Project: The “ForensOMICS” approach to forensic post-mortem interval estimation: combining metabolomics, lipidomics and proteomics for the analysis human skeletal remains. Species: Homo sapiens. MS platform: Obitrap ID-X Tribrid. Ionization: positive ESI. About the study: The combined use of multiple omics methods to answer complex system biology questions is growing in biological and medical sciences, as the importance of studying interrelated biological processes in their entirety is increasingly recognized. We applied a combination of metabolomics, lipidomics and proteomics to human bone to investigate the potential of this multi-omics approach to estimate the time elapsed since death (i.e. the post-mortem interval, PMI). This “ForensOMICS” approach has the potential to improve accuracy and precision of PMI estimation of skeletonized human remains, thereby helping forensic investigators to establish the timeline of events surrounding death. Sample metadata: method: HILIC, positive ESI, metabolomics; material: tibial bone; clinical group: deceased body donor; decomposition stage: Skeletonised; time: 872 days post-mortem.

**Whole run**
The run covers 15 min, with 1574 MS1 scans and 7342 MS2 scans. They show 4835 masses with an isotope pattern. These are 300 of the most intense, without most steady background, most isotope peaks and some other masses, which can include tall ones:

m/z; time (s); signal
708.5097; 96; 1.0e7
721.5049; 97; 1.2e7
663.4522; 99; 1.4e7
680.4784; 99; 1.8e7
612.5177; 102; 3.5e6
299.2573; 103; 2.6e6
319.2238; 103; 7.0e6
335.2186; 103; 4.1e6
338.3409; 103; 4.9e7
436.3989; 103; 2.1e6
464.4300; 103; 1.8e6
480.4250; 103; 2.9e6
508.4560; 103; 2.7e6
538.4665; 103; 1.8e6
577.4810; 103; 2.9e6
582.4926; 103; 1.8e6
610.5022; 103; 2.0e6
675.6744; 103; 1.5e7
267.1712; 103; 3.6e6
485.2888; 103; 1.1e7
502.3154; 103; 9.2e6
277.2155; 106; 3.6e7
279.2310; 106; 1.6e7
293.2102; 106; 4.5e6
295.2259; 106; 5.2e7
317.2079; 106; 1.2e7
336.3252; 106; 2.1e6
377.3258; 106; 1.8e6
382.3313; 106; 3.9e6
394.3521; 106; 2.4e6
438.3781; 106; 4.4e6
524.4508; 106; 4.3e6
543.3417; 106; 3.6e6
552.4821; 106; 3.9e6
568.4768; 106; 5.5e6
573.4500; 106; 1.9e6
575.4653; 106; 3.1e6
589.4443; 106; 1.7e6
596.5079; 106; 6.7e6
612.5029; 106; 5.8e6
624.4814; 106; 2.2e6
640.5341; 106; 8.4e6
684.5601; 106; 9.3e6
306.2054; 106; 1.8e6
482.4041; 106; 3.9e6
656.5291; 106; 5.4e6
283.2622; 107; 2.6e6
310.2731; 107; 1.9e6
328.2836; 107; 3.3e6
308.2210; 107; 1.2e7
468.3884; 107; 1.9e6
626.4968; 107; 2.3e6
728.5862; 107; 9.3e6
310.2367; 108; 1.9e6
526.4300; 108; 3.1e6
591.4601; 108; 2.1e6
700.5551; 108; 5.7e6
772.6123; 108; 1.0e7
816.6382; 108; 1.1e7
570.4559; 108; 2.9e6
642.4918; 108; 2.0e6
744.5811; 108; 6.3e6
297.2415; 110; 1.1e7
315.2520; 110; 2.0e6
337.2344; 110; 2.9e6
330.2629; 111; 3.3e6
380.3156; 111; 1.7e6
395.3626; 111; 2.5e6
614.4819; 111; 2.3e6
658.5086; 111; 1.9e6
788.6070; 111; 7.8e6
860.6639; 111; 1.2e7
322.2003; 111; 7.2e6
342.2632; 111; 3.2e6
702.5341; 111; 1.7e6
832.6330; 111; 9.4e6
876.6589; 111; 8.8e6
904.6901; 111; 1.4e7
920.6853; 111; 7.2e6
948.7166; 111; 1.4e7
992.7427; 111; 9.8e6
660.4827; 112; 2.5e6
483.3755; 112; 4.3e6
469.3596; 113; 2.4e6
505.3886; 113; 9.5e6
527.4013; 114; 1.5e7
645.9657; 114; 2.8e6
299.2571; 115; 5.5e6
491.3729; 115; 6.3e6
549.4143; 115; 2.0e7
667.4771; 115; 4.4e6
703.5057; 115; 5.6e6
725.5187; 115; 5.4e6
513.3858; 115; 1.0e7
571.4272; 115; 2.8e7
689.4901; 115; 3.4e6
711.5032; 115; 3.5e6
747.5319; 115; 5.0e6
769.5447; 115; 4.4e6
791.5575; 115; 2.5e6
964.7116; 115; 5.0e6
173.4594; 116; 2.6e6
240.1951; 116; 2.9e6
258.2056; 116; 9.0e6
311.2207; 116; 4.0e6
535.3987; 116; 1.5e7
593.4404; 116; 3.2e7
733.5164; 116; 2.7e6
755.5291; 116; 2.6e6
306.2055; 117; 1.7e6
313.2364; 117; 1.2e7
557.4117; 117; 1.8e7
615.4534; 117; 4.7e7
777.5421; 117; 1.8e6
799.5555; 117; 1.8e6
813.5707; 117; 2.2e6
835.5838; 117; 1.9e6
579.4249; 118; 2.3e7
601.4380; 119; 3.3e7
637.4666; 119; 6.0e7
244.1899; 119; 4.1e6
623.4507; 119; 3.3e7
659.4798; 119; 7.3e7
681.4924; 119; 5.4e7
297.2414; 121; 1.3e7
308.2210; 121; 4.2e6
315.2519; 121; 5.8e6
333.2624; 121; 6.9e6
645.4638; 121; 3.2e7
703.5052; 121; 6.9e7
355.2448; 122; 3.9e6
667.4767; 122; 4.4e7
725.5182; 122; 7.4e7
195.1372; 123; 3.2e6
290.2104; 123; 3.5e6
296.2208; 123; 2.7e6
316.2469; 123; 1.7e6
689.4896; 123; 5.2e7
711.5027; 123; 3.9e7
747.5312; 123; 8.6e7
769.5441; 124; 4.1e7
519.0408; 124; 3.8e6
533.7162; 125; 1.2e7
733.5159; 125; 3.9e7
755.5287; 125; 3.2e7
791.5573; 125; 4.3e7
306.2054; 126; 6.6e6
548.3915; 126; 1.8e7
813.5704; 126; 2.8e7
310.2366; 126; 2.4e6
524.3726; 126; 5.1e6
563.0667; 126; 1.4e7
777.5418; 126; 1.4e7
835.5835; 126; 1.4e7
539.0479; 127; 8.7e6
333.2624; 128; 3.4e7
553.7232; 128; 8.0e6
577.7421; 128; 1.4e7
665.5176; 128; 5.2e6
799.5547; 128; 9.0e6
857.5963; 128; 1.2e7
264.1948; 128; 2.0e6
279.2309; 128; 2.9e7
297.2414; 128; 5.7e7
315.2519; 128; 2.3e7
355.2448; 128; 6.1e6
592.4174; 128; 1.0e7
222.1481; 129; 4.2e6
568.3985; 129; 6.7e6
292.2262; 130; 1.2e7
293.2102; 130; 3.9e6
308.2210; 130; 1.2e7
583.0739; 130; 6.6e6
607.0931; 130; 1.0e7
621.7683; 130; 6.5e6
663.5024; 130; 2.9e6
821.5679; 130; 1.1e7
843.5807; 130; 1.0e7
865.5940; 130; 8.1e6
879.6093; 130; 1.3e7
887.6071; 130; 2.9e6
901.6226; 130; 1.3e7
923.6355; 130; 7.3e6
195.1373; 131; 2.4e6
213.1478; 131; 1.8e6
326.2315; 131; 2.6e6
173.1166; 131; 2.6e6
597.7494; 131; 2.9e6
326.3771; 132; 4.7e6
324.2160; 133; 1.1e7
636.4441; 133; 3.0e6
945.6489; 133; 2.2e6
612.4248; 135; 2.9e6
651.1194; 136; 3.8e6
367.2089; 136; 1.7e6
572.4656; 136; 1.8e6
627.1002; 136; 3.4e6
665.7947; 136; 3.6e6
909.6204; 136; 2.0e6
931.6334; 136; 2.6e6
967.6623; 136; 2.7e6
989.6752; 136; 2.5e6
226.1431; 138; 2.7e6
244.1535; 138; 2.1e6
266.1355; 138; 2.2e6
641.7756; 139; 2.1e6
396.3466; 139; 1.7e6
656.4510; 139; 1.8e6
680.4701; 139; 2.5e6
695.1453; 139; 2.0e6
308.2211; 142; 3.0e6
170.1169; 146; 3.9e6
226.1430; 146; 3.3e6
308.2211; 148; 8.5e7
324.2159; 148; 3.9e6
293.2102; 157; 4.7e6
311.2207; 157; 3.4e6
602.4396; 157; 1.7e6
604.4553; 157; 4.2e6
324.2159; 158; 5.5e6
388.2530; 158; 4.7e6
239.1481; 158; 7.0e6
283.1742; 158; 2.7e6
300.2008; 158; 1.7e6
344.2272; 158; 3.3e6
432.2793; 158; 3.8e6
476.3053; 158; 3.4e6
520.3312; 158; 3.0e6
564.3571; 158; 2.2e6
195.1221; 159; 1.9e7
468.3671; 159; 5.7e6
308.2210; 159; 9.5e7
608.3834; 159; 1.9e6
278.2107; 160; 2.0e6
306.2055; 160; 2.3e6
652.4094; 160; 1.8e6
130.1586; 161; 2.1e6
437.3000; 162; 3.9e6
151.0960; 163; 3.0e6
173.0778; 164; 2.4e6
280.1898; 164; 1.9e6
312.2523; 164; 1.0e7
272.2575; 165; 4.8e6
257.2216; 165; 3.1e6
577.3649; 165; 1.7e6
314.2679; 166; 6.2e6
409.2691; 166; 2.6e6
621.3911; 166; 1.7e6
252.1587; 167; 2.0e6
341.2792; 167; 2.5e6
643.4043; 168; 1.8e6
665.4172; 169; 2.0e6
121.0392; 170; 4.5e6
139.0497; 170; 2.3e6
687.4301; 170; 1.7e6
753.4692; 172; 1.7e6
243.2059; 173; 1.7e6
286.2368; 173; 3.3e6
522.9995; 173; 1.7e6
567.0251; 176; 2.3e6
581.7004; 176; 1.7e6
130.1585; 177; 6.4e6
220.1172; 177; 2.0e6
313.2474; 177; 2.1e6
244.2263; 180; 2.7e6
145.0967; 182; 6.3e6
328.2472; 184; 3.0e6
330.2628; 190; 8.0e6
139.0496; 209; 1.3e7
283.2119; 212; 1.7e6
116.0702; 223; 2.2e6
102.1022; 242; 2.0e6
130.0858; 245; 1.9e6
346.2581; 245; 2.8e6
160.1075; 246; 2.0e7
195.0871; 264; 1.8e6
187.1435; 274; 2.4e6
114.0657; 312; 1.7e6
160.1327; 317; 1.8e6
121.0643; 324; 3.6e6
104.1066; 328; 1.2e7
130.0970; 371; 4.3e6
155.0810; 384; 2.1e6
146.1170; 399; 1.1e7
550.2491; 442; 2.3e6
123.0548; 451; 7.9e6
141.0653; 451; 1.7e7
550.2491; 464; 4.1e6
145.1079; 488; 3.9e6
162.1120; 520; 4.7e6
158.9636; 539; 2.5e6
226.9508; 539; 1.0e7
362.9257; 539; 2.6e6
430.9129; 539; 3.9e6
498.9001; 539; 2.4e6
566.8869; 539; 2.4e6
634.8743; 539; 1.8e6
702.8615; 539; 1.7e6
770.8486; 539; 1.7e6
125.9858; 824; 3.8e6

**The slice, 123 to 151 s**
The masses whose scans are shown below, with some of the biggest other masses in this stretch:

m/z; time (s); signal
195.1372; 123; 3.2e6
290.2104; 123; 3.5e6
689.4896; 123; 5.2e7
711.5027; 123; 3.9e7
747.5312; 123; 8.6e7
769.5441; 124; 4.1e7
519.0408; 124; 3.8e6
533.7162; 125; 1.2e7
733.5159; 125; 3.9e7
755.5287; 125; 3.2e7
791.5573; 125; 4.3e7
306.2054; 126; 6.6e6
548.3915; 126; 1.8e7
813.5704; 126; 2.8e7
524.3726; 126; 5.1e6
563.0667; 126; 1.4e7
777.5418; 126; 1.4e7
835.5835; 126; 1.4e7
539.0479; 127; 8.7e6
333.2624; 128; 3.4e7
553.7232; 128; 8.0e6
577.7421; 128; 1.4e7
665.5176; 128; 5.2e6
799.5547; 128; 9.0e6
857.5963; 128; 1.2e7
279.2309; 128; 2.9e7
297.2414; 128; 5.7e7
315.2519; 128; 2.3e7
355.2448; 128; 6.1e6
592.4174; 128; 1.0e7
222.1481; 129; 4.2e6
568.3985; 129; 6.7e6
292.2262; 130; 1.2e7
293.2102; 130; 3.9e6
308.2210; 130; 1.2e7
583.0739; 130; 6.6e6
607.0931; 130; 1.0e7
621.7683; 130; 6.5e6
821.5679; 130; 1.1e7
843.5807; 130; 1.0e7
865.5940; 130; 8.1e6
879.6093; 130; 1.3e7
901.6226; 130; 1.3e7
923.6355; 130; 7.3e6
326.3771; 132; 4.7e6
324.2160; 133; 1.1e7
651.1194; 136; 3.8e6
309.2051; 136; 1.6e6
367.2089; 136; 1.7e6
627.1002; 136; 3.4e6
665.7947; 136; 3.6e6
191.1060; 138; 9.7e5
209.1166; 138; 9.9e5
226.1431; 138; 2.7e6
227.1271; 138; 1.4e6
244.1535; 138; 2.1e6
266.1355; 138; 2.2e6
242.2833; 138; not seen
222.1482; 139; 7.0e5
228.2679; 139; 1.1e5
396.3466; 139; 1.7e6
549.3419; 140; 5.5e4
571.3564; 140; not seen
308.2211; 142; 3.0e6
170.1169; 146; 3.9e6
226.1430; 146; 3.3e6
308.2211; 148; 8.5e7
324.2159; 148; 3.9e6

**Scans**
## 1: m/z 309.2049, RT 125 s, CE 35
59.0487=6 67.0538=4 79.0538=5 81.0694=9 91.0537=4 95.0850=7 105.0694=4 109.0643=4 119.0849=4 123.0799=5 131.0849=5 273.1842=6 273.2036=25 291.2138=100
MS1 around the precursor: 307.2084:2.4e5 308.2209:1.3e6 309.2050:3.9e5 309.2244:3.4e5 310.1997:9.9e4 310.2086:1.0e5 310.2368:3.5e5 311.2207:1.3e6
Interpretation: The ion is C18H29O4+. Some main peaks are unassigned, so the spectrum may be mixed.

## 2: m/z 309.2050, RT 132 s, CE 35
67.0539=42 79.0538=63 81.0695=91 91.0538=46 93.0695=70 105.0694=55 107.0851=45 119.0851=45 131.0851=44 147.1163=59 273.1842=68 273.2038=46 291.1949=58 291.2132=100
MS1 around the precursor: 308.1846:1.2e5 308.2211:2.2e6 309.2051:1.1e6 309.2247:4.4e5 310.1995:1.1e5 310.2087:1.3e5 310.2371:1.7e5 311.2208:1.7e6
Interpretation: The ion is C18H29O4+. Confidence 0.98.
Peak formulas, by exact mass:
- 67.0539 = C5H7+
- 79.0538 = C6H7+
- 81.0695 = C6H9+
- 91.0538 = C7H7+
- 93.0695 = C7H9+
- 105.0694 = C8H9+
- 107.0851 = C8H11+
- 119.0851 = C9H11+ (loss of C9H18O4)
- 131.0851 = C10H11+ (loss of C8H18O4)
- 147.1163 = C11H15+ (loss of C7H14O4)
- 273.1842 = C18H25O2+ (loss of 2 H2O)
- 291.1949 = C18H27O3+ (loss of H2O)

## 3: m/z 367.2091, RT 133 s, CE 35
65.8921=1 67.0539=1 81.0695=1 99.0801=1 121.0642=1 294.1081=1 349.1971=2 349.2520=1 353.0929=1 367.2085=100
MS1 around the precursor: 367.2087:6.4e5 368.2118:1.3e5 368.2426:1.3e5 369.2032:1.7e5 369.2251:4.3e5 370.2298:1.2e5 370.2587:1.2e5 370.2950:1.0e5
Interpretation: Tentative composition C20H31O6+. This scan alone may not settle the call.

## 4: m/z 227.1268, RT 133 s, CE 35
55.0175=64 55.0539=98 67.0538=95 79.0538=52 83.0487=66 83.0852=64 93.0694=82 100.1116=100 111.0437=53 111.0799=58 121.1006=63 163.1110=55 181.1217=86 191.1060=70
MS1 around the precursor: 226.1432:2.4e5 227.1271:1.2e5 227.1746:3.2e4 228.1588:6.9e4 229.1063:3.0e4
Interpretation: The ion is C12H19O4+. Confidence 0.99.
Peak formulas, by exact mass:
- 55.0175 = C3H3O+ (loss of C9H16O3)
- 55.0539 = C4H7+ (loss of C8H12O4)
- 67.0538 = C5H7+ (loss of C7H12O4)
- 79.0538 = C6H7+ (loss of C6H12O4)
- 83.0487 = C5H7O+ (loss of C7H12O3)
- 83.0852 = C6H11+ (loss of C6H8O4)
- 93.0694 = C7H9+ (loss of C5H10O4)
- 111.0437 = C6H7O2+ (loss of C6H12O2)
- 111.0799 = C7H11O+ (loss of C5H8O3)
- 121.1006 = C9H13+ (loss of C3H6O4)
- 163.1110 = C11H15O+ (loss of CH2O2 + H2O)
- 181.1217 = C11H17O2+ (loss of CH2O2)
- 191.1060 = C12H15O2+ (loss of 2 H2O)

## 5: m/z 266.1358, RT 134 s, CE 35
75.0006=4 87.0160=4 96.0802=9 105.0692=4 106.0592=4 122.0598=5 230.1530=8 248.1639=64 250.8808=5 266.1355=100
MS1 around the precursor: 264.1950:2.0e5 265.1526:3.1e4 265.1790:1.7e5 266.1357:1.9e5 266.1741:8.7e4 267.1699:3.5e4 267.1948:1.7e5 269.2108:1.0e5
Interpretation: The ion is C12H21NNaO4+. This ion alone may not settle the call.

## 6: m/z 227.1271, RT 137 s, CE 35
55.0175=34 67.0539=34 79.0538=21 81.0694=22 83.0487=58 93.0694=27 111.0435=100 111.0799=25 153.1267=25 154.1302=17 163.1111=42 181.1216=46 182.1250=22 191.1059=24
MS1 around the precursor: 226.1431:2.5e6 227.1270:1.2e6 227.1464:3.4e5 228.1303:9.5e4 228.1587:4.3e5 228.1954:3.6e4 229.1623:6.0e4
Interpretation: The ion is C12H19O4+. Confidence 1.00.
Peak formulas, by exact mass:
- 55.0175 = C3H3O+ (loss of C9H16O3)
- 67.0539 = C5H7+ (loss of C7H12O4)
- 79.0538 = C6H7+ (loss of C6H12O4)
- 81.0694 = C6H9+ (loss of C6H10O4)
- 83.0487 = C5H7O+ (loss of C7H12O3)
- 93.0694 = C7H9+ (loss of C5H10O4)
- 111.0435 = C6H7O2+ (loss of C6H12O2)
- 111.0799 = C7H11O+ (loss of C5H8O3)
- 153.1267 = C10H17O+ (loss of C2H2O3)
- 163.1111 = C11H15O+ (loss of CH2O2 + H2O)
- 181.1216 = C11H17O2+ (loss of CH2O2)
- 191.1059 = C12H15O2+ (loss of 2 H2O)

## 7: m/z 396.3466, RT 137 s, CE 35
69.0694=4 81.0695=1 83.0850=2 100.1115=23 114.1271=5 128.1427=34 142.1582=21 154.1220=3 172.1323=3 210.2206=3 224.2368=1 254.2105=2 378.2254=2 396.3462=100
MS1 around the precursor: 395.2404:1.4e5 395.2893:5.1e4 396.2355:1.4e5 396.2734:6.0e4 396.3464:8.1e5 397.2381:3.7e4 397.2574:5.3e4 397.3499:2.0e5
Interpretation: Ion C24H46NO3+, likely [M+H]+ of C24H45NO3; structure open. This scan alone may not settle the call. Confidence 0.79.
Candidates for C24H45NO3 [M+H]+, with the chance of each:
- 0.19 4-[(hexadecanoylamino)methyl]cyclohexane-1-carboxylic acid, CCCCCCCCCCCCCCCC(=O)NCC1CCC(C(=O)O)CC1
- 0.81 not listed
Peak formulas, by exact mass:
- 69.0694 = C5H9+
- 83.0850 = C6H11+
- 100.1115 = C6H14N+
- 114.1271 = C7H16N+
- 128.1427 = C8H18N+
- 142.1582 = C9H20N+
- 154.1220 = C9H16NO+
- 172.1323 = C9H18NO2+
- 210.2206 = C14H28N+ (loss of C10H18O3)
- 254.2105 = C15H28NO2+ (loss of C9H18O)
- 396.3462 = C24H46NO3+ precursor

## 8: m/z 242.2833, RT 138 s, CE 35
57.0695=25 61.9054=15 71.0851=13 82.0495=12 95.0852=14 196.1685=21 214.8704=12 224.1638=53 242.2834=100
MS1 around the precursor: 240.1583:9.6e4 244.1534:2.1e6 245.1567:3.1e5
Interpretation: The ion is C16H36N+.

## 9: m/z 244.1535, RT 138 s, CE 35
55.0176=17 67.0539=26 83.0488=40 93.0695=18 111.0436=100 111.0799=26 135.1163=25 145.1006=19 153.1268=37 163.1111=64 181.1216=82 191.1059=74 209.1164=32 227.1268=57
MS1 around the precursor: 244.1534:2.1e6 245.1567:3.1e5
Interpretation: Elutes with scan 4, and the two masses fit one molecule, C12H18O4, as [M+H]+ there and [M+NH4]+ here. That would make the ion C12H22NO4+.
Peak formulas, by exact mass:
- 83.0488 = C5H7O+ (loss of C7H15NO3)
- 93.0695 = C7H9+ (loss of C5H13NO4)
- 111.0436 = C6H7O2+ (loss of C6H15NO2)
- 111.0799 = C7H11O+ (loss of C5H11NO3)
- 135.1163 = C10H15+ (loss of C2H7NO4)
- 145.1006 = C11H13+
- 153.1268 = C10H17O+ (loss of C2H5NO3)
- 163.1111 = C11H15O+
- 181.1216 = C11H17O2+ (loss of CH5NO2)
- 191.1059 = C12H15O2+ (loss of 2 H2O + NH3)
- 209.1164 = C12H17O3+ (loss of H2O + NH3)
- 227.1268 = C12H19O4+ (loss of NH3)

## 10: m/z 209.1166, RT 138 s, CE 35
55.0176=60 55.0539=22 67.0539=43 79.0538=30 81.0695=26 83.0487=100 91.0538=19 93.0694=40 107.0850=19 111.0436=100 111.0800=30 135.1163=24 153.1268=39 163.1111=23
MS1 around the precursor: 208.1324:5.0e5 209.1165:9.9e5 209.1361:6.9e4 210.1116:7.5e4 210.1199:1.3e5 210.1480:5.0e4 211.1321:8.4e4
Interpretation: Appears at about the same time as scan 4, and together they fit one molecule, C12H18O4, as [M+H]+ there and [M+H-H2O]+ here. The ion is then C12H17O3+.
Peak formulas, by exact mass:
- 55.0176 = C3H3O+ (loss of C9H14O2)
- 55.0539 = C4H7+ (loss of C8H10O3)
- 67.0539 = C5H7+ (loss of C7H10O3)
- 79.0538 = C6H7+ (loss of C6H10O3)
- 81.0695 = C6H9+ (loss of C6H8O3)
- 83.0487 = C5H7O+ (loss of C7H10O2)
- 91.0538 = C7H7+ (loss of C5H10O3)
- 93.0694 = C7H9+ (loss of C5H8O3)
- 107.0850 = C8H11+ (loss of C4H6O3)
- 111.0436 = C6H7O2+ (loss of C6H10O)
- 111.0800 = C7H11O+ (loss of C5H6O2)
- 135.1163 = C10H15+ (loss of C2H2O3)
- 153.1268 = C10H17O+ (loss of C2O2)
- 163.1111 = C11H15O+ (loss of CH2O2)

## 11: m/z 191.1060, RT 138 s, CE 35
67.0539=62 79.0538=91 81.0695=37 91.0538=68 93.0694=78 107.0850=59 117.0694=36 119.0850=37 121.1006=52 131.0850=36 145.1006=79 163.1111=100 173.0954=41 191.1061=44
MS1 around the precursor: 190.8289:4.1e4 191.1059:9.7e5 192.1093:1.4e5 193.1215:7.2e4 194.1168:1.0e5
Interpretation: Comes out with scan 4, and the two masses fit one molecule, C12H18O4, as [M+H]+ there and [M+H-2H2O]+ here. That would make the ion C12H15O2+.
Peak formulas, by exact mass:
- 67.0539 = C5H7+ (loss of C7H8O2)
- 79.0538 = C6H7+ (loss of C6H8O2)
- 81.0695 = C6H9+ (loss of C6H6O2)
- 91.0538 = C7H7+ (loss of C5H8O2)
- 93.0694 = C7H9+ (loss of C5H6O2)
- 107.0850 = C8H11+ (loss of C4H4O2)
- 117.0694 = C9H9+ (loss of C3H6O2)
- 119.0850 = C9H11+ (loss of C3H4O2)
- 121.1006 = C9H13+ (loss of C3H2O2)
- 131.0850 = C10H11+ (loss of C2H4O2)
- 145.1006 = C11H13+ (loss of CH2O2)
- 163.1111 = C11H15O+ (loss of CO)
- 173.0954 = C12H13O+ (loss of H2O)
- 191.1061 = C12H15O2+ precursor

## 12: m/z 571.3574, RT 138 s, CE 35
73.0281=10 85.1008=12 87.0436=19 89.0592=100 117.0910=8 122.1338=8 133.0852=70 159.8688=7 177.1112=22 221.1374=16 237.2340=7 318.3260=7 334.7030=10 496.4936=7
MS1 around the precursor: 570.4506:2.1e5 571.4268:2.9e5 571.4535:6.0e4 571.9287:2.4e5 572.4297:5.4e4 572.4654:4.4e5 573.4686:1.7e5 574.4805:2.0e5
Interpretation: Unassigned.

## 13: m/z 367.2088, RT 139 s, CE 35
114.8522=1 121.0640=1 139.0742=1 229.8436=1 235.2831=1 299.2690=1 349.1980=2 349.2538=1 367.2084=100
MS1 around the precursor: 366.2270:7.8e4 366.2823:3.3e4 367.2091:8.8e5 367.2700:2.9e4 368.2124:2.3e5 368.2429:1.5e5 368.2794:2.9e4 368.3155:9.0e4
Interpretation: Tentative composition C18H32NaO6+. This scan alone may not settle the call.

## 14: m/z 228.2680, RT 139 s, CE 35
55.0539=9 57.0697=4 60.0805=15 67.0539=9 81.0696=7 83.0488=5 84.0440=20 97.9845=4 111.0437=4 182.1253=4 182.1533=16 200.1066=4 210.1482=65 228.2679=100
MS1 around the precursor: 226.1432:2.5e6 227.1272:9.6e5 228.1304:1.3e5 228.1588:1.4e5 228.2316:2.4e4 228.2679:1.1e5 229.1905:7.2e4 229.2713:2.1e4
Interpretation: Tentative composition C15H34N+. The spectrum may be mixed.

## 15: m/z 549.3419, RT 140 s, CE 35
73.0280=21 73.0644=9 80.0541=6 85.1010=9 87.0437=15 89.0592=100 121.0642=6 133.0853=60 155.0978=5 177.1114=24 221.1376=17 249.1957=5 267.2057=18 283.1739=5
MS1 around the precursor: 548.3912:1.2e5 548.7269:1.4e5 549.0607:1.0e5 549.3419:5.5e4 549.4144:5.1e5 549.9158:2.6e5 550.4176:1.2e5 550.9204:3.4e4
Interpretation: No confident match or formula. The spectrum may be mixed.

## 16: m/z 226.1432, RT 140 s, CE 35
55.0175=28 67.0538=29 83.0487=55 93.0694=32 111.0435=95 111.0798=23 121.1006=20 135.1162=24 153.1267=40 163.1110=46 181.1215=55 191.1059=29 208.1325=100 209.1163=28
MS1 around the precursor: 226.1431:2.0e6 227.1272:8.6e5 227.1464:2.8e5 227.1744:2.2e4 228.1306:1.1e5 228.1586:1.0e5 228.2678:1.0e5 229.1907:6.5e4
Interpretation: The ion is C12H20NO3+. Confidence 0.99.
Peak formulas, by exact mass:
- 55.0175 = C3H3O+ (loss of C9H17NO2)
- 67.0538 = C5H7+ (loss of C7H13NO3)
- 83.0487 = C5H7O+ (loss of C7H13NO2)
- 93.0694 = C7H9+ (loss of C5H11NO3)
- 111.0435 = C6H7O2+ (loss of C6H13NO)
- 111.0798 = C7H11O+ (loss of C5H9NO2)
- 121.1006 = C9H13+ (loss of C3H7NO3)
- 135.1162 = C10H15+ (loss of C2H5NO3)
- 153.1267 = C10H17O+ (loss of C2H3NO2)
- 163.1110 = C11H15O+ (loss of CH5NO2)
- 181.1215 = C11H17O2+ (loss of CH3NO)
- 191.1059 = C12H15O2+ (loss of H2O + NH3)
- 208.1325 = C12H18NO2+ (loss of H2O)
- 209.1163 = C12H17O3+ (loss of NH3)

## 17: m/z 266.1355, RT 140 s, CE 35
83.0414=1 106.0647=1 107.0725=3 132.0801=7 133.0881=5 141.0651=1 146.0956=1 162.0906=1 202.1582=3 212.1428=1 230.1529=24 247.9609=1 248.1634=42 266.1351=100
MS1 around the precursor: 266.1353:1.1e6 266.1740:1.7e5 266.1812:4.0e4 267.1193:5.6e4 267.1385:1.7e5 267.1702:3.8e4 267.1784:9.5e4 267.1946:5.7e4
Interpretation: The ion is C12H21NNaO4+. This ion alone may not settle the call.

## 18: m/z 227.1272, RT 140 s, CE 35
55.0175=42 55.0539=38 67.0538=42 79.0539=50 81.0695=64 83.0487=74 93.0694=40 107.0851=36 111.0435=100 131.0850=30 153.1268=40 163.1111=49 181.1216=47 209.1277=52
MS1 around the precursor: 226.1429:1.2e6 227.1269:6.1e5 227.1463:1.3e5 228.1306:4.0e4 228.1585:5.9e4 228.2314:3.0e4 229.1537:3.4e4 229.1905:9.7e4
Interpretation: The ion is C12H19O4+. Confidence 1.00.
Peak formulas, by exact mass:
- 55.0175 = C3H3O+ (loss of C9H16O3)
- 55.0539 = C4H7+ (loss of C8H12O4)
- 67.0538 = C5H7+ (loss of C7H12O4)
- 79.0539 = C6H7+ (loss of C6H12O4)
- 81.0695 = C6H9+ (loss of C6H10O4)
- 83.0487 = C5H7O+ (loss of C7H12O3)
- 93.0694 = C7H9+ (loss of C5H10O4)
- 107.0851 = C8H11+ (loss of C4H8O4)
- 111.0435 = C6H7O2+ (loss of C6H12O2)
- 131.0850 = C10H11+
- 153.1268 = C10H17O+ (loss of C2H2O3)
- 163.1111 = C11H15O+ (loss of CH2O2 + H2O)
- 181.1216 = C11H17O2+ (loss of CH2O2)

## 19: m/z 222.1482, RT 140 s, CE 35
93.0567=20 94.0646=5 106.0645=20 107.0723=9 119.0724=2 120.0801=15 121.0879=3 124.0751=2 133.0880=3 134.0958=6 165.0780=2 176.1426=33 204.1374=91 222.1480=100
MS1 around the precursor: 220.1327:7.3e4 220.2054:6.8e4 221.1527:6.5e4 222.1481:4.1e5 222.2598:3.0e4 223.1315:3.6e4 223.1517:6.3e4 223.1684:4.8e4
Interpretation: The ion is C13H20NO2+. Confidence 1.00.
Peak formulas, by exact mass:
- 93.0567 = C6H7N+•
- 94.0646 = C6H8N+ (loss of C7H12O2)
- 106.0645 = C7H8N+ (loss of C6H12O2)
- 107.0723 = C7H9N+•
- 120.0801 = C8H10N+ (loss of C5H10O2)
- 134.0958 = C9H12N+ (loss of C4H8O2)
- 176.1426 = C12H18N+ (loss of CH2O2)
- 204.1374 = C13H18NO+ (loss of H2O)
- 222.1480 = C13H20NO2+ precursor

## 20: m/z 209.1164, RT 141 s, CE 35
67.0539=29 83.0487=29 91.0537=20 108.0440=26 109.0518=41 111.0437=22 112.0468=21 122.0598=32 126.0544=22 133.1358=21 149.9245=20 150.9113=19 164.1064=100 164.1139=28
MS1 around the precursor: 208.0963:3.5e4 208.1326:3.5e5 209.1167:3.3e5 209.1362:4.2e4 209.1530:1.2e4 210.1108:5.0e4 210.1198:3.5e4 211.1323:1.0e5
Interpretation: Elutes with scan 4, and the two masses fit one molecule, C12H18O4, as [M+H]+ there and [M+H-H2O]+ here. That would make the ion C12H17O3+.

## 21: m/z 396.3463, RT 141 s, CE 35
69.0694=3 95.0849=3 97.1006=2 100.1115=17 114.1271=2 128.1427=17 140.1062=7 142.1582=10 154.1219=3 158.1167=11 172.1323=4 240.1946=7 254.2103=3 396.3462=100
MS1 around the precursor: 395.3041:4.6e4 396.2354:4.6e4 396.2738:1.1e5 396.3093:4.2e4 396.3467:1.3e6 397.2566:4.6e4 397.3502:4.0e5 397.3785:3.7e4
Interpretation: Ion C24H46NO3+, likely [M+H]+ of C24H45NO3; structure open. This scan alone may not settle the call. Confidence 0.79.
Candidates for C24H45NO3 [M+H]+, with the chance of each:
- 0.17 4-[(hexadecanoylamino)methyl]cyclohexane-1-carboxylic acid, CCCCCCCCCCCCCCCC(=O)NCC1CCC(C(=O)O)CC1
- 0.83 not listed
Peak formulas, by exact mass:
- 69.0694 = C5H9+
- 95.0849 = C7H11+
- 97.1006 = C7H13+
- 100.1115 = C6H14N+
- 114.1271 = C7H16N+
- 128.1427 = C8H18N+
- 140.1062 = C8H14NO+
- 142.1582 = C9H20N+
- 154.1219 = C9H16NO+
- 158.1167 = C8H16NO2+
- 172.1323 = C9H18NO2+
- 240.1946 = C14H26NO2+ (loss of C10H20O)
- 254.2103 = C15H28NO2+ (loss of C9H18O)
- 396.3462 = C24H46NO3+ precursor

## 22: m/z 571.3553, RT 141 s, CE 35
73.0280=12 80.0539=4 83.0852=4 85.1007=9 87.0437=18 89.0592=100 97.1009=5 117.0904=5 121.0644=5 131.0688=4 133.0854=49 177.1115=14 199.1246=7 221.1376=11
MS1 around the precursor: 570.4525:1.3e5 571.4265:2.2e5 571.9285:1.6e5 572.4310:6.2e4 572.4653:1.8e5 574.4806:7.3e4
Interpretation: No annotation.

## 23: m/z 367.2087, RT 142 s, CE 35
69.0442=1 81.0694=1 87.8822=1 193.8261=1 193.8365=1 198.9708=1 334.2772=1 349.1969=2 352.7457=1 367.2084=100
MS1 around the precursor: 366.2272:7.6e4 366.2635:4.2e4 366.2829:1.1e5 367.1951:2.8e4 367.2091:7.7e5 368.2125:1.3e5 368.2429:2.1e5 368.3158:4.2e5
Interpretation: Tentative composition C18H32NaO6+. This scan alone may not settle the call.

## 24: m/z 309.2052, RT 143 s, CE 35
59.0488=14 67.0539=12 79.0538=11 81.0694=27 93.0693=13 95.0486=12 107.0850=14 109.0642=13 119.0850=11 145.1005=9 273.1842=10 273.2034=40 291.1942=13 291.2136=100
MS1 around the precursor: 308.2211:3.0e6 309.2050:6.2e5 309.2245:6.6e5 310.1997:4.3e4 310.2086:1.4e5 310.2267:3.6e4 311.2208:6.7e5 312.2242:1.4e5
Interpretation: The ion is C18H29O4+. Confidence 1.00. The spectrum may be mixed.
Peak formulas, by exact mass:
- 59.0488 = C3H7O+
- 67.0539 = C5H7+
- 79.0538 = C6H7+
- 81.0694 = C6H9+
- 93.0693 = C7H9+
- 95.0486 = C6H7O+
- 107.0850 = C8H11+
- 109.0642 = C7H9O+
- 119.0850 = C9H11+ (loss of C9H18O4)
- 145.1005 = C11H13+ (loss of C7H16O4)
- 273.1842 = C18H25O2+ (loss of 2 H2O)
- 291.1942 = C18H27O3+ (loss of H2O)

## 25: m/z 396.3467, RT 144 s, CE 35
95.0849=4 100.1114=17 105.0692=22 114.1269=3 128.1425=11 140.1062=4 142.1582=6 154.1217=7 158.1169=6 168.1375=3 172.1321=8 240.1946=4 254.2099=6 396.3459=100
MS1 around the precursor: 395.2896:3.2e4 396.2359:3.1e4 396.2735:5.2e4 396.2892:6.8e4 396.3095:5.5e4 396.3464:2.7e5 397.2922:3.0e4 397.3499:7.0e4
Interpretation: Ion C24H46NO3+, likely [M+H]+ of C24H45NO3; structure open. This scan alone may not settle the call. Confidence 0.80.
Candidates for C24H45NO3 [M+H]+, with the chance of each:
- 0.19 4-[(hexadecanoylamino)methyl]cyclohexane-1-carboxylic acid, CCCCCCCCCCCCCCCC(=O)NCC1CCC(C(=O)O)CC1
- 0.81 not listed
Peak formulas, by exact mass:
- 95.0849 = C7H11+
- 100.1114 = C6H14N+
- 105.0692 = C8H9+
- 114.1269 = C7H16N+
- 128.1425 = C8H18N+
- 140.1062 = C8H14NO+
- 142.1582 = C9H20N+
- 154.1217 = C9H16NO+
- 158.1169 = C8H16NO2+
- 168.1375 = C10H18NO+
- 172.1321 = C9H18NO2+
- 240.1946 = C14H26NO2+ (loss of C10H20O)
- 254.2099 = C15H28NO2+ (loss of C9H18O)
- 396.3459 = C24H46NO3+ precursor

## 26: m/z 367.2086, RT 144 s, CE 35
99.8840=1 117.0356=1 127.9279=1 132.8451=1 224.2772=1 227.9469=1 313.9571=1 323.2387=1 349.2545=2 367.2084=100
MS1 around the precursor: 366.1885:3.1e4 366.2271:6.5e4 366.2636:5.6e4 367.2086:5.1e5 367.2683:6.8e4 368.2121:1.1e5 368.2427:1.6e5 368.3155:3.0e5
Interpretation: Tentative composition C18H32NaO6+. This scan alone may not settle the call.

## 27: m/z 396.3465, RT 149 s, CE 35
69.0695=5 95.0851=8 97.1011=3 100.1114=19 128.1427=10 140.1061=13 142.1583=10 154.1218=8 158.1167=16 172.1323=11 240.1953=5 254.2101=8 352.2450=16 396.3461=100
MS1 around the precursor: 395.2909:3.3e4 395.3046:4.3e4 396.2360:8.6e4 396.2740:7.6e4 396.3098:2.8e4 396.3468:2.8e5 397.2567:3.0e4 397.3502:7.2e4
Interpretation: Ion C24H46NO3+, likely [M+H]+ of C24H45NO3; structure open. This scan alone may not settle the call. Confidence 0.81.
Candidates for C24H45NO3 [M+H]+, with the chance of each:
- 0.19 4-[(hexadecanoylamino)methyl]cyclohexane-1-carboxylic acid, CCCCCCCCCCCCCCCC(=O)NCC1CCC(C(=O)O)CC1
- 0.81 not listed
Peak formulas, by exact mass:
- 69.0695 = C5H9+
- 95.0851 = C7H11+
- 97.1011 = C7H13+
- 100.1114 = C6H14N+
- 128.1427 = C8H18N+
- 140.1061 = C8H14NO+
- 142.1583 = C9H20N+
- 154.1218 = C9H16NO+
- 158.1167 = C8H16NO2+
- 172.1323 = C9H18NO2+
- 240.1953 = C14H26NO2+ (loss of C10H20O)
- 254.2101 = C15H28NO2+ (loss of C9H18O)
- 396.3461 = C24H46NO3+ precursor

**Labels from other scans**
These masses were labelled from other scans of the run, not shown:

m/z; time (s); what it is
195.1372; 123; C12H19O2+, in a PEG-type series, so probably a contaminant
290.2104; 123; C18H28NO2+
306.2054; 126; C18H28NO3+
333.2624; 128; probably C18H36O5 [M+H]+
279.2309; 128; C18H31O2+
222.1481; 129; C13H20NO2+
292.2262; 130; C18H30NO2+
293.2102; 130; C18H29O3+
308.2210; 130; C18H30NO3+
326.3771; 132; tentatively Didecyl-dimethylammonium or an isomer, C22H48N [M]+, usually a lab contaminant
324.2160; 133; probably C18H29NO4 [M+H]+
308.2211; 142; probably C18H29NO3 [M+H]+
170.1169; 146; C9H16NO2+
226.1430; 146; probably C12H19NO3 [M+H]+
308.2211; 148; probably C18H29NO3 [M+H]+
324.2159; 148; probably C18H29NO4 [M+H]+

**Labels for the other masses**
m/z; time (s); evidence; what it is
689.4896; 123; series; probably a PEG-type polymer or detergent, in a series with steps of C2H4O
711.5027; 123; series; probably a PEG-type polymer or detergent, in a series with steps of C2H4O
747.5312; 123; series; probably a PEG-type polymer or detergent, in a series with steps of C2H4O
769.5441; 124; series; probably a PEG-type polymer or detergent, in a series with steps of C2H4O
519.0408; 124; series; probably a PEG-type polymer or detergent, in a series with steps of C2H4O
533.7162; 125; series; probably a PEG-type polymer or detergent, in a series with steps of C2H4O
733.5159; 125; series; probably a PEG-type polymer or detergent, in a series with steps of C2H4O
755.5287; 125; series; probably a PEG-type polymer or detergent, in a series with steps of C2H4O
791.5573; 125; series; probably a PEG-type polymer or detergent, in a series with steps of C2H4O
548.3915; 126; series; probably a PEG-type polymer or detergent, in a series with steps of C2H4O
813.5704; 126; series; probably a PEG-type polymer or detergent, in a series with steps of C2H4O
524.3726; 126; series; probably a PEG-type polymer or detergent, in a series with steps of C2H4O
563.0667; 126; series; probably a PEG-type polymer or detergent, in a series with steps of C2H4O
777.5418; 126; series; probably a PEG-type polymer or detergent, in a series with steps of C2H4O
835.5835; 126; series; probably a PEG-type polymer or detergent, in a series with steps of C2H4O
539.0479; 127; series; probably a PEG-type polymer or detergent, in a series with steps of C2H4O
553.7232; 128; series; probably a PEG-type polymer or detergent, in a series with steps of C2H4O
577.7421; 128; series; probably a PEG-type polymer or detergent, in a series with steps of C2H4O
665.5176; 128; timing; probably [2M+H]+ of the molecule that gives 333.2624 (C18H36O5)
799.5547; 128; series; probably a PEG-type polymer or detergent, in a series with steps of C2H4O
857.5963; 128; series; probably a PEG-type polymer or detergent, in a series with steps of C2H4O
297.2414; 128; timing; probably [M+H-2H2O]+ of the molecule that gives 333.2624 (C18H36O5)
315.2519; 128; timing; probably [M+H-H2O]+ of the molecule that gives 333.2624 (C18H36O5)
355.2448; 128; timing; probably [M+Na]+ of the molecule that gives 333.2624 (C18H36O5)
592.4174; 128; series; probably a PEG-type polymer or detergent, in a series with steps of C2H4O
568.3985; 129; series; probably a PEG-type polymer or detergent, in a series with steps of C2H4O
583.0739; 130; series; probably a PEG-type polymer or detergent, in a series with steps of C2H4O
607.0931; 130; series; probably a PEG-type polymer or detergent, in a series with steps of C2H4O
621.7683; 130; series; probably a PEG-type polymer or detergent, in a series with steps of C2H4O
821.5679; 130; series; probably a PEG-type polymer or detergent, in a series with steps of C2H4O
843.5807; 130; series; probably a PEG-type polymer or detergent, in a series with steps of C2H4O
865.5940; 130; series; probably a PEG-type polymer or detergent, in a series with steps of C2H4O
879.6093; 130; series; probably a PEG-type polymer or detergent, in a series with steps of C2H4O
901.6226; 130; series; probably a PEG-type polymer or detergent, in a series with steps of C2H4O
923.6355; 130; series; probably a PEG-type polymer or detergent, in a series with steps of C2H4O
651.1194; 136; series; probably a PEG-type polymer or detergent, in a series with steps of C2H4O
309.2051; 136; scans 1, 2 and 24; probably C18H29O4+ (the spectrum may be mixed)
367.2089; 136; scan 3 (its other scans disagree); tentatively C20H31O6+
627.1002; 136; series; probably a PEG-type polymer or detergent, in a series with steps of C2H4O
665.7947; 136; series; probably a PEG-type polymer or detergent, in a series with steps of C2H4O
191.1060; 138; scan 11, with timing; C12H15O2+, probably an in-source fragment of the molecule that gives 244.1535 (C12H22NO4+)
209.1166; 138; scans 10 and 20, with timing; C12H17O3+, probably an in-source fragment of the molecule that gives 244.1535 (C12H22NO4+)
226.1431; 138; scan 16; C12H20NO3+
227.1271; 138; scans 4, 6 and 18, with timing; C12H19O4+, probably an in-source fragment of the molecule that gives 244.1535 (C12H22NO4+)
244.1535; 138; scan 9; C12H22NO4+
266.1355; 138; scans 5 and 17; probably C12H21NNaO4+
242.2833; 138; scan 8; probably C16H36N+ (not in the survey scan, so doubtful)
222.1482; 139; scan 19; C13H20NO2+
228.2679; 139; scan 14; tentatively C15H34N+ (the spectrum may be mixed)
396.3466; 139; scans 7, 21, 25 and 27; probably C24H45NO3 [M+H]+
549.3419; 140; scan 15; unassigned
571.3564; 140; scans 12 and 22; unassigned

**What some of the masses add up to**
- At 128 s, 5 masses probably come from one molecule, C18H36O5: 333.2624 [M+H]+, 355.2448 [M+Na]+, 315.2519 [M+H-H2O]+, 297.2414 [M+H-2H2O]+ and 665.5176 [2M+H]+.